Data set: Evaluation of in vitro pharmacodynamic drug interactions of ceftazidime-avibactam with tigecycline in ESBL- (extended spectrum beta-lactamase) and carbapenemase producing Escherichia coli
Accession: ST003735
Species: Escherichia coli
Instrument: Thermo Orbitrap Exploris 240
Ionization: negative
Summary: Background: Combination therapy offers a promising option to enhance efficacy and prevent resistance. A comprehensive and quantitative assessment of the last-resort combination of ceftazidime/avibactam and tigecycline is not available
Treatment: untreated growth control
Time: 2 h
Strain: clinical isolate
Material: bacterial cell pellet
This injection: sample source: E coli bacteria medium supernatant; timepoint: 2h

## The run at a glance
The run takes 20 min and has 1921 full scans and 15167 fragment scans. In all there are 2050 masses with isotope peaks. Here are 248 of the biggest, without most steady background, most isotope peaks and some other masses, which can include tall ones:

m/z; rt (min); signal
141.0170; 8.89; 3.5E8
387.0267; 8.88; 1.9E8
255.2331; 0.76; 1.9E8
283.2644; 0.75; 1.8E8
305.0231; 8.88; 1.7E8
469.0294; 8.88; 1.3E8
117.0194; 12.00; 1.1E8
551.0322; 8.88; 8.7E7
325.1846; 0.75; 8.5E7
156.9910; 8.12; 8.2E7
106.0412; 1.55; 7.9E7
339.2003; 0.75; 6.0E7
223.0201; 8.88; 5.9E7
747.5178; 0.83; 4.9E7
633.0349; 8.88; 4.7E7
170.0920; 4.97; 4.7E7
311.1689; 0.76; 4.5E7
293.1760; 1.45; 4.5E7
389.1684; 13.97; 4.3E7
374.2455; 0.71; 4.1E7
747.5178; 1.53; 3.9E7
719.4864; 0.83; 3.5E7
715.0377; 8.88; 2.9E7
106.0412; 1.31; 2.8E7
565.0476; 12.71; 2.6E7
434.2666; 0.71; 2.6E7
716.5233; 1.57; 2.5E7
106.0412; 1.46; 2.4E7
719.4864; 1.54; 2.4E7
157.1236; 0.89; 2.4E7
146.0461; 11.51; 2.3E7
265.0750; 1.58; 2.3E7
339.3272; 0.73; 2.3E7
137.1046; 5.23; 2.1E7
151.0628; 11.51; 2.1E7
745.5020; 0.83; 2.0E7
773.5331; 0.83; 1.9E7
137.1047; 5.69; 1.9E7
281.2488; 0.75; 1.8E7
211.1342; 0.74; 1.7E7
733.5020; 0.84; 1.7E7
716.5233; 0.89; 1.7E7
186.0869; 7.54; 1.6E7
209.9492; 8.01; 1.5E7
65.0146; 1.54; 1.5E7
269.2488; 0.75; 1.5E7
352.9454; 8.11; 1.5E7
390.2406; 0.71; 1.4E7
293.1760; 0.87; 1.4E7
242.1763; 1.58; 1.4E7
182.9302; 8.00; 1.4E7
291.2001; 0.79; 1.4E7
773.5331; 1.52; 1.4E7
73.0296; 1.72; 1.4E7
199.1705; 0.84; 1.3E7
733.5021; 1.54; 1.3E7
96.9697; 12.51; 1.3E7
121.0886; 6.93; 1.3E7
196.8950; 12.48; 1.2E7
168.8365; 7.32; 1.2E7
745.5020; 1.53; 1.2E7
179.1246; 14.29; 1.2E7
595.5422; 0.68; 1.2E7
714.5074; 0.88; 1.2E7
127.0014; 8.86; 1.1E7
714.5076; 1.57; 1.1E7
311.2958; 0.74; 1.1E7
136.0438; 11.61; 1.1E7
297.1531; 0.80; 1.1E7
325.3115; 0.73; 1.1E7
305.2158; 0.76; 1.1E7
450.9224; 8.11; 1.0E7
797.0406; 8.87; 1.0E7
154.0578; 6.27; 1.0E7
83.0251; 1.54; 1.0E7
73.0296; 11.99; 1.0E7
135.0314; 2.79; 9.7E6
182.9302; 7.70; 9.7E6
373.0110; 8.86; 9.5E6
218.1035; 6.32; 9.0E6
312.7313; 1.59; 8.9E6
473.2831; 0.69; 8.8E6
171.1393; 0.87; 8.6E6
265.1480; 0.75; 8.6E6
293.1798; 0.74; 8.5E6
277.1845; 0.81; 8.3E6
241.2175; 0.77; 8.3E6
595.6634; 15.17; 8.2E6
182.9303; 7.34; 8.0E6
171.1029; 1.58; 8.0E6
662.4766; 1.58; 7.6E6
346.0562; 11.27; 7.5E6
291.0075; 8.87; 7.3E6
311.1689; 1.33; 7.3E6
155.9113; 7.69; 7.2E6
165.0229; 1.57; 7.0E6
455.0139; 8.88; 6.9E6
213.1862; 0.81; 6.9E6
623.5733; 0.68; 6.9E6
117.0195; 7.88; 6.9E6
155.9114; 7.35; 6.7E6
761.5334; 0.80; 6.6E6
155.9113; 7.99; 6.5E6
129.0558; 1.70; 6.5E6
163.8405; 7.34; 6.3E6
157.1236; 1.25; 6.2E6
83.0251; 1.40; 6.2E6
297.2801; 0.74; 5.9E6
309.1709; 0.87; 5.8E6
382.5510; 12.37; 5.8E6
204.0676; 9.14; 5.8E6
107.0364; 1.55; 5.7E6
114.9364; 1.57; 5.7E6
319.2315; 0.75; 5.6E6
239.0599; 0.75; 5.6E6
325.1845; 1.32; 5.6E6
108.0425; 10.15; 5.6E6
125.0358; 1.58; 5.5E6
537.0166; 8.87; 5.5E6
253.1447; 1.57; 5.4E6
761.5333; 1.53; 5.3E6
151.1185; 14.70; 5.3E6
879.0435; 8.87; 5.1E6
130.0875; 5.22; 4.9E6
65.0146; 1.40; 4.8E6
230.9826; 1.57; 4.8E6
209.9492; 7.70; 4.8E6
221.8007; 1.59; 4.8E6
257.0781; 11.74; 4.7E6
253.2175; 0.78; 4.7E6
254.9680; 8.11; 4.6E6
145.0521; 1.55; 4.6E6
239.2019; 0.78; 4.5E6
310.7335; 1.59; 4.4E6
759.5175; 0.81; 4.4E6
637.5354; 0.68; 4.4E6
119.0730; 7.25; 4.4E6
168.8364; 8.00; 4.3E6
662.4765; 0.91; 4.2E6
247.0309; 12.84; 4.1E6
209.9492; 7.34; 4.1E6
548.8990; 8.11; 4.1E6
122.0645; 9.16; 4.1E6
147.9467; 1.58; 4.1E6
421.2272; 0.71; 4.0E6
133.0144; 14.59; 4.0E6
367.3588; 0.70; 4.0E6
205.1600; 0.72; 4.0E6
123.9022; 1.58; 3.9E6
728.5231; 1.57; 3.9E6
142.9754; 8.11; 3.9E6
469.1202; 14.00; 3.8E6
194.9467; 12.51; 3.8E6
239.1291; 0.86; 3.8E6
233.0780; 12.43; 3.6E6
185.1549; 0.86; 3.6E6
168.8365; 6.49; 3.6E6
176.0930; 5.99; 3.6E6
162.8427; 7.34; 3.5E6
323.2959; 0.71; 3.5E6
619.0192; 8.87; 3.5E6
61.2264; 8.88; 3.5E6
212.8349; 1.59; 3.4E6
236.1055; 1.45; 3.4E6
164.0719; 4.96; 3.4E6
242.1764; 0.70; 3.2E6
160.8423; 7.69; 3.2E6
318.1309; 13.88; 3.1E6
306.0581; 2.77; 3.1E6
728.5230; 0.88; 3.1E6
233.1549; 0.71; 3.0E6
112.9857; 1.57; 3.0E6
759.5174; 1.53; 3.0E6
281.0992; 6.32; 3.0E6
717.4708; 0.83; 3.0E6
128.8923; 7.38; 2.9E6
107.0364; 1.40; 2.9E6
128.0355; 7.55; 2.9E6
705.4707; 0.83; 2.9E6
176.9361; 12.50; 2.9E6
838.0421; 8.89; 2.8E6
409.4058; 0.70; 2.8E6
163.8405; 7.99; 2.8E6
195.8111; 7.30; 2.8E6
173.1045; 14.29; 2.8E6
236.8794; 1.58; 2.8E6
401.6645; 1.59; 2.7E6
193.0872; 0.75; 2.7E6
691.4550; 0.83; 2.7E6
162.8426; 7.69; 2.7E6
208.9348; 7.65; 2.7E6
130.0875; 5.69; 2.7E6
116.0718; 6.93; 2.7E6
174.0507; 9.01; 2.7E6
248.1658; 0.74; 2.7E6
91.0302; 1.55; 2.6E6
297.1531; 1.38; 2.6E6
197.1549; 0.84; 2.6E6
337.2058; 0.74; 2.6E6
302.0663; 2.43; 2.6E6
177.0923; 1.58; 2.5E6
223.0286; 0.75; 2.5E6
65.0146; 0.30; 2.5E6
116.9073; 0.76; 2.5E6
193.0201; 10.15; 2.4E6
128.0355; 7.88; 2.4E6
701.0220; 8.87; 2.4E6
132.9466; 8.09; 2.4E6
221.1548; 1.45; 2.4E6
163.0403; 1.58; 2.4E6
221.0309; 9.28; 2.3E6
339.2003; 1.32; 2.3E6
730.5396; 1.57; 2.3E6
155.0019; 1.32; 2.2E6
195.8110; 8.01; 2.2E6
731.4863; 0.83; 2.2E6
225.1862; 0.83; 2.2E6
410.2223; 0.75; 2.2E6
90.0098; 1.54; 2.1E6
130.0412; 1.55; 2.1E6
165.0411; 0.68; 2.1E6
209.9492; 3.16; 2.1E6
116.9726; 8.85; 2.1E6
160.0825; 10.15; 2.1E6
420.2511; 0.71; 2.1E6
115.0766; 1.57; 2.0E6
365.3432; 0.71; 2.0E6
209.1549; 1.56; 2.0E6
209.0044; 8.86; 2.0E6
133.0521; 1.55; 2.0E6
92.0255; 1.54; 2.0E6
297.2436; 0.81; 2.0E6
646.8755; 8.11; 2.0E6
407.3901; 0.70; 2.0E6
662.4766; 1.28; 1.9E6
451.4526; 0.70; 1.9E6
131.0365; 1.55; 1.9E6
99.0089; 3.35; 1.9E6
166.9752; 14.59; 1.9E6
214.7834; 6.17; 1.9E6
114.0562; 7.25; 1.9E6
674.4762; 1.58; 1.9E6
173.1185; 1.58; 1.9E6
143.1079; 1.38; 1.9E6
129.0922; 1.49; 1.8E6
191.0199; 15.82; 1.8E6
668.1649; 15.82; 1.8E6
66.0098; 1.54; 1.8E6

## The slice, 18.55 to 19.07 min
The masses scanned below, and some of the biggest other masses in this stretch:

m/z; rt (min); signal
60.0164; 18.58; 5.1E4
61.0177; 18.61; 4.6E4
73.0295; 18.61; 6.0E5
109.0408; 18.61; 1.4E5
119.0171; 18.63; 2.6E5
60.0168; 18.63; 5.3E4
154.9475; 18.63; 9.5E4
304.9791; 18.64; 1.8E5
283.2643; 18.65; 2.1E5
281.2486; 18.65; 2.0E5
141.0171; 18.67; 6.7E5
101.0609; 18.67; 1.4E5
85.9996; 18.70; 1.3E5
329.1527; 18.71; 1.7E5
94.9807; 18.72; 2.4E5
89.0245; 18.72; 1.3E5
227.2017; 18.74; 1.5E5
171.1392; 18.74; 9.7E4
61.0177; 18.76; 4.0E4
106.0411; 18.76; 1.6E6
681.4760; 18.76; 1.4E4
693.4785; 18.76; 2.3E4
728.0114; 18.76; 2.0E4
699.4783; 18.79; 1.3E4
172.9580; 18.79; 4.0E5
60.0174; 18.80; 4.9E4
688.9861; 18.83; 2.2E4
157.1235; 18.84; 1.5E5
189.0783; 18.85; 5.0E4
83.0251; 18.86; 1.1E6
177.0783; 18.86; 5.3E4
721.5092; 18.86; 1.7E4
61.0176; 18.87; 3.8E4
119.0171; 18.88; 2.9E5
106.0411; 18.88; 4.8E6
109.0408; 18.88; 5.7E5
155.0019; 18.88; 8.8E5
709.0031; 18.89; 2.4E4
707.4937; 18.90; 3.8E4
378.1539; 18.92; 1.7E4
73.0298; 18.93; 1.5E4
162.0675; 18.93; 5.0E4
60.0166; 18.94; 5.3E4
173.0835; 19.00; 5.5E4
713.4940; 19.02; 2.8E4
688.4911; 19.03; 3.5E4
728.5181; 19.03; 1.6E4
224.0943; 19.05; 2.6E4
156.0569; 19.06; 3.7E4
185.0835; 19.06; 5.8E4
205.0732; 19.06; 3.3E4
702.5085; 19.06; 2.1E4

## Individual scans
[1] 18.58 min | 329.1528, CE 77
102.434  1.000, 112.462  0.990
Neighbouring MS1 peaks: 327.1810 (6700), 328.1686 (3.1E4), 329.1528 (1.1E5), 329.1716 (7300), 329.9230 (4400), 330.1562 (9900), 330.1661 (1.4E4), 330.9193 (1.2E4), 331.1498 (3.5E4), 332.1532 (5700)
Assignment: Composition C17H26ClO4-; not identified further. Another ion of the same compound would help confirm this. Much of the strong signal is not assigned to this ion.

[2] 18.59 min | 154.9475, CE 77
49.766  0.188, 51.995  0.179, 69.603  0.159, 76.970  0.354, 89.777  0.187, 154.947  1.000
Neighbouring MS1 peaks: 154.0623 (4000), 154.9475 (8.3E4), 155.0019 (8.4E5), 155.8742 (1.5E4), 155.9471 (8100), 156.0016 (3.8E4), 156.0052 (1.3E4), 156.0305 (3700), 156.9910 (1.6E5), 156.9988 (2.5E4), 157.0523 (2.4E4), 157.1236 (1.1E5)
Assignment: Ion formula probably C2H3O4S2-. A better scan would help confirm this. The spectrum may be mixed.

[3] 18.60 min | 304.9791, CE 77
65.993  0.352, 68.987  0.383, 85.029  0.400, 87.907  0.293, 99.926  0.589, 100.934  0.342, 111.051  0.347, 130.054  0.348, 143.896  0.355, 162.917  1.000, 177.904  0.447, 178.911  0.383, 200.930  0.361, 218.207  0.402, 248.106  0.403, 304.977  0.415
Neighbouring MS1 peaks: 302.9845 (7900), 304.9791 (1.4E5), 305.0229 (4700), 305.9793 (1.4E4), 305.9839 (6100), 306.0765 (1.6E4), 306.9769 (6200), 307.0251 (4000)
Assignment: Reads as inorganic or metal-containing ion. Confidence 0.65.

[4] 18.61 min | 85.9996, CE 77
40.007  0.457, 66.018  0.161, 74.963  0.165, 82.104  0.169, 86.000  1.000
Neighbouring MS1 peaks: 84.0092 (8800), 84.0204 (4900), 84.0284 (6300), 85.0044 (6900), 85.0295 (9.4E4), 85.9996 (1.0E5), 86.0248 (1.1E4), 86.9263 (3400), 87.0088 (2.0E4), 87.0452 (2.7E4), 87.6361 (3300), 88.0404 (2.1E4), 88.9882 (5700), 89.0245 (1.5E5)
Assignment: Ion formula probably CN3O2-.

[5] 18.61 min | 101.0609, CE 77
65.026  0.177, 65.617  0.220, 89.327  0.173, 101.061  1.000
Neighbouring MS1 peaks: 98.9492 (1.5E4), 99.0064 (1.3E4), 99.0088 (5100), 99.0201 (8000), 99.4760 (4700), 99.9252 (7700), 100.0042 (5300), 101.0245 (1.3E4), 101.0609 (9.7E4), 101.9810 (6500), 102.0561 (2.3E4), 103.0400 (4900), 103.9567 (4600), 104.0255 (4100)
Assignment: Composition C5H9O2-; not identified further. A better scan would help confirm this.

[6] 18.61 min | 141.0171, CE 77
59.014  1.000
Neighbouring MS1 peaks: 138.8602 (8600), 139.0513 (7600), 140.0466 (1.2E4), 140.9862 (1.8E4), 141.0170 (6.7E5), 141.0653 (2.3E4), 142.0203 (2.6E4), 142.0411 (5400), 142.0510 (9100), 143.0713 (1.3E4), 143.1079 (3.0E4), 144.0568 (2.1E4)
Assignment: Ion formula probably C4H6NaO4-. Another ion of the same compound would help confirm this. Confidence 0.83.
Annotated peaks: 59.014 C2H3O2-

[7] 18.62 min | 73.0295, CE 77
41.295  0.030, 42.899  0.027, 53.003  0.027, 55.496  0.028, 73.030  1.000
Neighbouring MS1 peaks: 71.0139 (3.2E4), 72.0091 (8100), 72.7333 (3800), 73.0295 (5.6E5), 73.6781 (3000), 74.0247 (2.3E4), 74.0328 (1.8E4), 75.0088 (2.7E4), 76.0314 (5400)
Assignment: Composition C3H5O2-; not identified further. A better scan would help confirm this.

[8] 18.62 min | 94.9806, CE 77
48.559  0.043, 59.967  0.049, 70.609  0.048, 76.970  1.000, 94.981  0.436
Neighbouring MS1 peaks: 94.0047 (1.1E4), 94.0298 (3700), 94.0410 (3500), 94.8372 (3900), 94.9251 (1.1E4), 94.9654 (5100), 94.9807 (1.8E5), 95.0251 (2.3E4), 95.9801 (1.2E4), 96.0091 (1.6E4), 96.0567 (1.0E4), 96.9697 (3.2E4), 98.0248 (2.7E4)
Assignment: CH3O3S-; most likely CH4O3S as [M-H]-. No structure assigned. A better scan would help confirm this. Confidence 0.71.
Structure candidates for CH4O3S [M-H]-, most likely first: Methanesulfonic acid, CS(=O)(=O)O: 0.29; C=S(=O)(O)O: 0.05; hydroxymethanesulfinic acid, O=S(O)CO: 0.03; something else: 0.63
Annotated peaks: 76.970 CHO2S-; 94.981 CH3O3S- (precursor)

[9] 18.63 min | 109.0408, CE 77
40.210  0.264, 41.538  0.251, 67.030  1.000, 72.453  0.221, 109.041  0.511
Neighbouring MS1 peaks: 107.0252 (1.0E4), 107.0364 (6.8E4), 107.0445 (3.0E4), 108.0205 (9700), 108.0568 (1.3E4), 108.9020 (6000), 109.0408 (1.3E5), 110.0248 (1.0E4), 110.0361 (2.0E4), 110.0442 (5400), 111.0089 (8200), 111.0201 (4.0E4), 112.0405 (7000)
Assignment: C5H5N2O-; most likely C5H6N2O as [M-H]-. No structure assigned. A better scan would help confirm this. Confidence 0.93.
Structure candidates for C5H6N2O [M-H]-, most likely first: N-(1-cyanoethenyl)acetamide, C=C(C#N)NC(C)=O: 0.07; 1-(1H-pyrazol-4-yl)ethanone, CC(=O)c1cn[nH]c1: 0.04; something else: 0.89
Annotated peaks: 67.030 C3H3N2-; 109.041 C5H5N2O- (precursor)

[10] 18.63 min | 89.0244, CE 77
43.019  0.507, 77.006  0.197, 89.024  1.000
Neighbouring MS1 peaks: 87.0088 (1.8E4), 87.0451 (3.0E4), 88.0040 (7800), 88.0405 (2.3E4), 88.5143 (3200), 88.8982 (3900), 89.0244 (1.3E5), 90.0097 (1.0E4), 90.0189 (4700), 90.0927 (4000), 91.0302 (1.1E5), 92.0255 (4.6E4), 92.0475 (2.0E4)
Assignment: Composition C3H5O3-; not identified further. A better scan would help confirm this. Confidence 0.98.
Annotated peaks: 43.019 C2H3O-; 89.024 C3H5O3- (precursor)

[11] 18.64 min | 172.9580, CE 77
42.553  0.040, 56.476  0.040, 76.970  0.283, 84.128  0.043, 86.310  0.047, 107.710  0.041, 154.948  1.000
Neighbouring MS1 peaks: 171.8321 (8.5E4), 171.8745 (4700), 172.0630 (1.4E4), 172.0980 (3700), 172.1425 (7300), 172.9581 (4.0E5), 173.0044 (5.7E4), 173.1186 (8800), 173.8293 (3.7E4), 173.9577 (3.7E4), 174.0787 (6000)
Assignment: Ion formula probably C2H5O5S2-. A better scan would help confirm this. Confidence 0.87.
Annotated peaks: 76.970 CHO2S-; 154.948 C2H3O4S2-

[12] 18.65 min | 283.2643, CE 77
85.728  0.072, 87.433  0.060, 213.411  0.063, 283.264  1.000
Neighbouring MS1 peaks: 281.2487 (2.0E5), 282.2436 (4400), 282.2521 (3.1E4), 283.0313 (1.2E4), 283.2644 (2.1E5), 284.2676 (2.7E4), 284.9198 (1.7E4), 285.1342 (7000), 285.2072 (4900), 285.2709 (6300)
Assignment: Ion formula probably C18H35O2-. A better scan would help confirm this.

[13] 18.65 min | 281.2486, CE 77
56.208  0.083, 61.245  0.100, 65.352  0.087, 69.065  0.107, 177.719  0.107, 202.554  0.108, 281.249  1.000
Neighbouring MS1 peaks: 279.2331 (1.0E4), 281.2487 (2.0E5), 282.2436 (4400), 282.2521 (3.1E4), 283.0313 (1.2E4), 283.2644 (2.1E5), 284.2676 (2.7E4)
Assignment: Composition C18H33O2-; not identified further. A better scan would help confirm this.

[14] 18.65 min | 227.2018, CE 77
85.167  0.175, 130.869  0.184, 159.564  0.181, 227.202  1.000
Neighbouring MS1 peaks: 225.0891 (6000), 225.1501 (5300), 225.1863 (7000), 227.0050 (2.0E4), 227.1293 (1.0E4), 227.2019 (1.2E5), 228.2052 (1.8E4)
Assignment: Composition C14H27O2-; not identified further. A better scan would help confirm this.

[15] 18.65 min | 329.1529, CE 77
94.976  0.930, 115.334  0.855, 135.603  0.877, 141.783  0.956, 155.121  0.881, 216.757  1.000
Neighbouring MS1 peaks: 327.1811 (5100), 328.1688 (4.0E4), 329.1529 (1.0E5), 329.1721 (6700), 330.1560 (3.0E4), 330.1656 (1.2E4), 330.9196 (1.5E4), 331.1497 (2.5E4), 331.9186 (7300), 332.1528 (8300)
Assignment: Ion formula probably C17H26ClO4-. A better scan would help confirm this. Much of the strong signal is not assigned to this ion.

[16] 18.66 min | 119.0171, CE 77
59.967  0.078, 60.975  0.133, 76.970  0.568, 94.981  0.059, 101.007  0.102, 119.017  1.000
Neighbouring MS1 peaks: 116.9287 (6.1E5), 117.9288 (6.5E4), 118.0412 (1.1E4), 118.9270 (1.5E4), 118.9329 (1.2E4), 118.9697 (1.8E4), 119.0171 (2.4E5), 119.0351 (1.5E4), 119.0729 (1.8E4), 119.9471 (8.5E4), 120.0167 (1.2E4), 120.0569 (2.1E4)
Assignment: Ion formula probably C4H7O2S-. Confidence 0.51. Likely class: Sulfonyls.
Annotated peaks: 60.975 CHOS-; 76.970 CHO2S-; 101.007 C4H5OS-; 119.017 C4H7O2S- (precursor)

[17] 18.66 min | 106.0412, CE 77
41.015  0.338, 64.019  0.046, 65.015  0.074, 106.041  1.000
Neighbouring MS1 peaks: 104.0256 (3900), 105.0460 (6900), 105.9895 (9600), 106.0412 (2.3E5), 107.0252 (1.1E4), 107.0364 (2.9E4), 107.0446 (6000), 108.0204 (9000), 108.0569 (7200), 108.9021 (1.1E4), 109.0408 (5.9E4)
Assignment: C5H4N3-; most likely C5H5N3 as [M-H]-. No structure assigned. Confidence 0.90.
Structure candidates for C5H5N3 [M-H]-, most likely first: 5-ethynyl-1H-imidazol-2-amine, C#Cc1cnc(N)[nH]1: 0.10; CC(CC#N)=NC#N (in silico): 0.04; something else: 0.86
Annotated peaks: 64.019 C4H2N-; 65.015 C3HN2-; 106.041 C5H4N3- (precursor)

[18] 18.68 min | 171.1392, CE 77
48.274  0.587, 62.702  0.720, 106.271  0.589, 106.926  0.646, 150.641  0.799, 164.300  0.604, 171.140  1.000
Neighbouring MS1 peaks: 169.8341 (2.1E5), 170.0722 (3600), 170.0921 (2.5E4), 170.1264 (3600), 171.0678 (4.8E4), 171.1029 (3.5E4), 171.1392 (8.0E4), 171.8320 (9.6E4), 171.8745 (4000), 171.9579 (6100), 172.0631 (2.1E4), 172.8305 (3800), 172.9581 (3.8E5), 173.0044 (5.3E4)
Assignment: Composition C10H19O2-; not identified further. A better scan would help confirm this. Much of the strong signal is not assigned to this ion. The spectrum may be mixed.

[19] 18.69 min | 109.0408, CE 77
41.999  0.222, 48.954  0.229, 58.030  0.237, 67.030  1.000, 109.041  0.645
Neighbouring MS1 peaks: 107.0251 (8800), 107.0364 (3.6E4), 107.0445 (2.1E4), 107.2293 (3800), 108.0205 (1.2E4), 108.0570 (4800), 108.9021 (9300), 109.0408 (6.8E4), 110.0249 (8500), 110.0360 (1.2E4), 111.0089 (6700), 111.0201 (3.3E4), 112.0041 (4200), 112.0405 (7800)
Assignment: C5H5N2O-; most likely C5H6N2O as [M-H]-. No structure assigned. Confidence 0.98.
Structure candidates for C5H6N2O [M-H]-, most likely first: 1-Acetylimidazole, CC(=O)n1ccnc1: 0.36; 1-imidazol-1-ylethenol, C=C(O)n1ccnc1: 0.05; 1-(1H-imidazol-2-yl)ethenol, C=C(O)c1ncc[nH]1: 0.05; something else: 0.54
Annotated peaks: 41.999 CNO-; 67.030 C3H3N2-; 109.041 C5H5N2O- (precursor)

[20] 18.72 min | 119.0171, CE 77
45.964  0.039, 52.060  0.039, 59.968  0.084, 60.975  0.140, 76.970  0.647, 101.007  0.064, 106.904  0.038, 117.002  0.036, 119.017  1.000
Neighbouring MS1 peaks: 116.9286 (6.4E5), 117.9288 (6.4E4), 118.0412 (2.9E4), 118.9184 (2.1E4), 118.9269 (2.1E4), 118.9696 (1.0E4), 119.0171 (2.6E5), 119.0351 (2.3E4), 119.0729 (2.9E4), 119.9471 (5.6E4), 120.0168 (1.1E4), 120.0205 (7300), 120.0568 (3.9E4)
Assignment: Ion formula probably C4H7O2S-. Confidence 0.51. Likely class: Sulfonyls.
Annotated peaks: 60.975 CHOS-; 76.970 CHO2S-; 101.007 C4H5OS-; 119.017 C4H7O2S- (precursor)

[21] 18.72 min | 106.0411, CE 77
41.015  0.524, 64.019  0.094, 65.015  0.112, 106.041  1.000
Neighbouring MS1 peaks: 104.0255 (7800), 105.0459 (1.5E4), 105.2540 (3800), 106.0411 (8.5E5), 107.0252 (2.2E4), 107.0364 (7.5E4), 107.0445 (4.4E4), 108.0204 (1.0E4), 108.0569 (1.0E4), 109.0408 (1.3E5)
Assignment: C5H4N3-; most likely C5H5N3 as [M-H]-. No structure assigned. Confidence 0.90.
Structure candidates for C5H5N3 [M-H]-, most likely first: 5-ethynyl-1H-imidazol-2-amine, C#Cc1cnc(N)[nH]1: 0.10; CC(CC#N)=NC#N (in silico): 0.04; something else: 0.86
Annotated peaks: 64.019 C4H2N-; 65.015 C3HN2-; 106.041 C5H4N3- (precursor)

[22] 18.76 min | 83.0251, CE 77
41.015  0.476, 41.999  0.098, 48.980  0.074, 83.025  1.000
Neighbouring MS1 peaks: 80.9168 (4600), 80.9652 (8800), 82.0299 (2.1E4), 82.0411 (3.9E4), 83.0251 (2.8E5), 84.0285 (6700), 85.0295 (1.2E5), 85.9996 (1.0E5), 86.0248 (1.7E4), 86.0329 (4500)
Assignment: C3H3N2O-; most likely C3H4N2O as [M-H]-. No structure assigned. Confidence 0.95.
Structure candidates for C3H4N2O [M-H]-, most likely first: N-cyanoacetamide, CC(=O)NC#N: 0.29; Cyanoacetamide, N#CCC(N)=O: 0.03; something else: 0.68
Annotated peaks: 41.999 CNO-; 83.025 C3H3N2O- (precursor)

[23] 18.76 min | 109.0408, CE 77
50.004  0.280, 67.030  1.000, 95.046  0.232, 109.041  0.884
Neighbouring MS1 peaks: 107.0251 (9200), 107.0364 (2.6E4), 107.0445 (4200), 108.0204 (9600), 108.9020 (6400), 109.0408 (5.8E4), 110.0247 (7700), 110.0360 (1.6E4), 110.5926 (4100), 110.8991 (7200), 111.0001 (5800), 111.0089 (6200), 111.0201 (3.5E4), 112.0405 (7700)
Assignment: C5H5N2O-; most likely C5H6N2O as [M-H]-. No structure assigned. Confidence 0.99.
Structure candidates for C5H6N2O [M-H]-, most likely first: 1-Acetylimidazole, CC(=O)n1ccnc1: 0.34; N-[(Z)-2-cyanoethenyl]acetamide, CC(=O)NC=CC#N: 0.04; 1-imidazol-1-ylethenol, C=C(O)n1ccnc1: 0.04; something else: 0.58
Annotated peaks: 50.004 C3N-; 67.030 C3H3N2-; 109.041 C5H5N2O- (precursor)

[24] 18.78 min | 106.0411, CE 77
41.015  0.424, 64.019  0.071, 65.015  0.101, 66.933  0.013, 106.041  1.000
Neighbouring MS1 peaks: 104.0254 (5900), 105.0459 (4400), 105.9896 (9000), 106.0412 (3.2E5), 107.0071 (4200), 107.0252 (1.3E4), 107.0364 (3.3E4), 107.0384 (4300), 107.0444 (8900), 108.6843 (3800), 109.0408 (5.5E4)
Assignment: C5H4N3-; most likely C5H5N3 as [M-H]-. No structure assigned. Confidence 0.90.
Structure candidates for C5H5N3 [M-H]-, most likely first: 5-ethynyl-1H-imidazol-2-amine, C#Cc1cnc(N)[nH]1: 0.10; CC(CC#N)=NC#N (in silico): 0.04; something else: 0.86
Annotated peaks: 64.019 C4H2N-; 65.015 C3HN2-; 106.041 C5H4N3- (precursor)

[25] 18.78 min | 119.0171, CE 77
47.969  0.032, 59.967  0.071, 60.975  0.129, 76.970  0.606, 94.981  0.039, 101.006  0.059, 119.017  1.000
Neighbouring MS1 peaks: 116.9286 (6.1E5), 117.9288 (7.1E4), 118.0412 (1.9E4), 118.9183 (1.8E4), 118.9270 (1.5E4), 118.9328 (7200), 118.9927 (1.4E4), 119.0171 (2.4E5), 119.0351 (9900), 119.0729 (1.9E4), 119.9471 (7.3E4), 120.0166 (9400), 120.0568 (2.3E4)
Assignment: Ion formula probably C4H7O2S-. Confidence 0.51. Likely class: Sulfonyls.
Annotated peaks: 60.975 CHOS-; 76.970 CHO2S-; 101.006 C4H5OS-; 119.017 C4H7O2S- (precursor)

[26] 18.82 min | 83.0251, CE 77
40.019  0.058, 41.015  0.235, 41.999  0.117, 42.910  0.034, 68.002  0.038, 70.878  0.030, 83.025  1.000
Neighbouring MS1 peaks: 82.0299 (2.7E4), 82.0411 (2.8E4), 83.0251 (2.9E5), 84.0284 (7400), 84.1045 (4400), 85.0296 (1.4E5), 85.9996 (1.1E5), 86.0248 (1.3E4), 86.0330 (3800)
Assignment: Composition C3H3N2O-; not identified further. Confidence 1.00.
Annotated peaks: 40.019 C2H2N-; 41.999 CNO-; 68.002 C2N2O-•; 83.025 C3H3N2O- (precursor)

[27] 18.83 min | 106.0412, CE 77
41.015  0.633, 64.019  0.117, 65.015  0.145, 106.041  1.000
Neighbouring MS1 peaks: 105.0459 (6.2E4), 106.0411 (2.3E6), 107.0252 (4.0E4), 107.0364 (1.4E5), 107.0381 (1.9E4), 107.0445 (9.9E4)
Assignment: C5H4N3-; most likely C5H5N3 as [M-H]-. No structure assigned. Confidence 0.90.
Structure candidates for C5H5N3 [M-H]-, most likely first: 5-ethynyl-1H-imidazol-2-amine, C#Cc1cnc(N)[nH]1: 0.10; CC(CC#N)=NC#N (in silico): 0.04; something else: 0.86
Annotated peaks: 64.019 C4H2N-; 65.015 C3HN2-; 106.041 C5H4N3- (precursor)

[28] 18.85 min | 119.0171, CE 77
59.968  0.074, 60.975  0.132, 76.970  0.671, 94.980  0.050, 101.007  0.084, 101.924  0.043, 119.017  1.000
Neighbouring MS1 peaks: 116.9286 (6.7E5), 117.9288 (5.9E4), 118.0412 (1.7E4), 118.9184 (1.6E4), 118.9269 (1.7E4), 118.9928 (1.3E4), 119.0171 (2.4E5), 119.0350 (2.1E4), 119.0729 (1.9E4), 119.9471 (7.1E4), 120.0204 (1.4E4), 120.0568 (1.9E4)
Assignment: Ion formula probably C4H7O2S-. Confidence 0.51. Likely class: Sulfonyls.
Annotated peaks: 60.975 CHOS-; 76.970 CHO2S-; 101.007 C4H5OS-; 119.017 C4H7O2S- (precursor)

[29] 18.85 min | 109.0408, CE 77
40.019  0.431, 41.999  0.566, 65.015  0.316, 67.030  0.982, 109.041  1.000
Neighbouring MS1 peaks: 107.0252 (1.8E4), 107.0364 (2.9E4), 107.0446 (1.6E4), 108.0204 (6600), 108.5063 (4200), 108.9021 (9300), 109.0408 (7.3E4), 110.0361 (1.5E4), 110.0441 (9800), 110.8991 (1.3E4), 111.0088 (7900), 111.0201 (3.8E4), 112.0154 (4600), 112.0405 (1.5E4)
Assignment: C5H5N2O-; most likely C5H6N2O as [M-H]-. No structure assigned. Confidence 0.99.
Structure candidates for C5H6N2O [M-H]-, most likely first: 1-(1H-pyrazol-5-yl)ethanone, CC(=O)c1ccn[nH]1: 0.09; 1-(1H-imidazol-5-yl)ethanone, CC(=O)c1cnc[nH]1: 0.08; something else: 0.83
Annotated peaks: 40.019 C2H2N-; 41.999 CNO-; 65.015 C3HN2-; 67.030 C3H3N2-; 109.041 C5H5N2O- (precursor)

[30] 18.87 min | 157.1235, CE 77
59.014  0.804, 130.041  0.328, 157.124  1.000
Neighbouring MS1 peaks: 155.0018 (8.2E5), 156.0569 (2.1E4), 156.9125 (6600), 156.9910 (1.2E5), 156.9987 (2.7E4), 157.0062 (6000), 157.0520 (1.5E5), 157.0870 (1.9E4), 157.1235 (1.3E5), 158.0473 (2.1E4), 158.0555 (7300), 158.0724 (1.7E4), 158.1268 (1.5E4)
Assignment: C9H17O2-; most likely C9H18O2 as [M-H]-. No structure assigned. Confidence 0.98.
Annotated peaks: 59.014 C2H3O2-; 157.124 C9H17O2- (precursor)

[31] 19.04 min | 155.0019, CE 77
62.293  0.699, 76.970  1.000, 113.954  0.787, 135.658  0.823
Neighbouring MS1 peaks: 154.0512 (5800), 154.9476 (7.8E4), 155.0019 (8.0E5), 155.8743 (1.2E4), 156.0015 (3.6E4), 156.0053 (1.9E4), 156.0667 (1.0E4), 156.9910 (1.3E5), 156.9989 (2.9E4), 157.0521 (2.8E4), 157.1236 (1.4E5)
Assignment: Composition C3H7O5S-; not identified further. A better scan would help confirm this.

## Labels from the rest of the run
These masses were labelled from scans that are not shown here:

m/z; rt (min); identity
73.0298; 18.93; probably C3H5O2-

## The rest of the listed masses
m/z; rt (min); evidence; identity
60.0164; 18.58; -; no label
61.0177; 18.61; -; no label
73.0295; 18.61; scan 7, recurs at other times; probably C3H5O2- (perhaps background, or a peak's tail)
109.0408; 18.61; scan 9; probably C5H6N2O [M-H]-
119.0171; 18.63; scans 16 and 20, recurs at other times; tentatively C4H7O2S- (perhaps background, or a peak's tail)
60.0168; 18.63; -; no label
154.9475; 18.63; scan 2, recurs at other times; tentatively C2H3O4S2- (the spectrum may be mixed) (perhaps background, or a peak's tail)
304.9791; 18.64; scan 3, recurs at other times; probably an inorganic or metal-containing ion (perhaps background, or a peak's tail)
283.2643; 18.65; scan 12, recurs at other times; tentatively C18H35O2- (perhaps background, or a peak's tail)
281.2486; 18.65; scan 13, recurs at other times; probably C18H33O2- (perhaps background, or a peak's tail)
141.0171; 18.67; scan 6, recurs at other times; tentatively C4H6NaO4- (perhaps background, or a peak's tail)
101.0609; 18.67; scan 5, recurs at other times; probably C5H9O2- (perhaps background, or a peak's tail)
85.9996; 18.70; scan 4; tentatively CN3O2-
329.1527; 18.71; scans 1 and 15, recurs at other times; probably C17H26ClO4- (the spectrum may be mixed) (perhaps background, or a peak's tail)
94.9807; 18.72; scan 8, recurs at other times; probably CH4O3S [M-H]- (perhaps background, or a peak's tail)
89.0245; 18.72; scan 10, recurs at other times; probably C3H5O3- (perhaps background, or a peak's tail)
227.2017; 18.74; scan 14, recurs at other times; probably C14H27O2- (perhaps background, or a peak's tail)
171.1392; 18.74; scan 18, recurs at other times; probably C10H19O2- (the spectrum may be mixed) (perhaps background, or a peak's tail)
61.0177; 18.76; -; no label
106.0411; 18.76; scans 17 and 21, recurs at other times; probably C5H5N3 [M-H]- (perhaps background, or a peak's tail)
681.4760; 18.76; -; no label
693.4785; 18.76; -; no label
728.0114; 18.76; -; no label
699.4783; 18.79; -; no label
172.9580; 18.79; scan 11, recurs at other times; tentatively C2H5O5S2- (perhaps background, or a peak's tail)
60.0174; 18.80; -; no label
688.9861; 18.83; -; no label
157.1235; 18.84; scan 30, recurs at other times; probably C9H18O2 [M-H]- (perhaps background, or a peak's tail)
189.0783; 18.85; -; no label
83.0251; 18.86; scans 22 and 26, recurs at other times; probably C3H4N2O [M-H]- (perhaps background, or a peak's tail)
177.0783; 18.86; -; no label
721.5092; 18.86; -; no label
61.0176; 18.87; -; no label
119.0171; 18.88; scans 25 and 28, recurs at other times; tentatively C4H7O2S- (perhaps background, or a peak's tail)
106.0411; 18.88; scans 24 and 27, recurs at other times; probably C5H5N3 [M-H]- (perhaps background, or a peak's tail)
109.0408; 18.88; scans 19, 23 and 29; probably C5H6N2O [M-H]-
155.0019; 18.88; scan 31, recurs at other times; probably C3H7O5S- (perhaps background, or a peak's tail)
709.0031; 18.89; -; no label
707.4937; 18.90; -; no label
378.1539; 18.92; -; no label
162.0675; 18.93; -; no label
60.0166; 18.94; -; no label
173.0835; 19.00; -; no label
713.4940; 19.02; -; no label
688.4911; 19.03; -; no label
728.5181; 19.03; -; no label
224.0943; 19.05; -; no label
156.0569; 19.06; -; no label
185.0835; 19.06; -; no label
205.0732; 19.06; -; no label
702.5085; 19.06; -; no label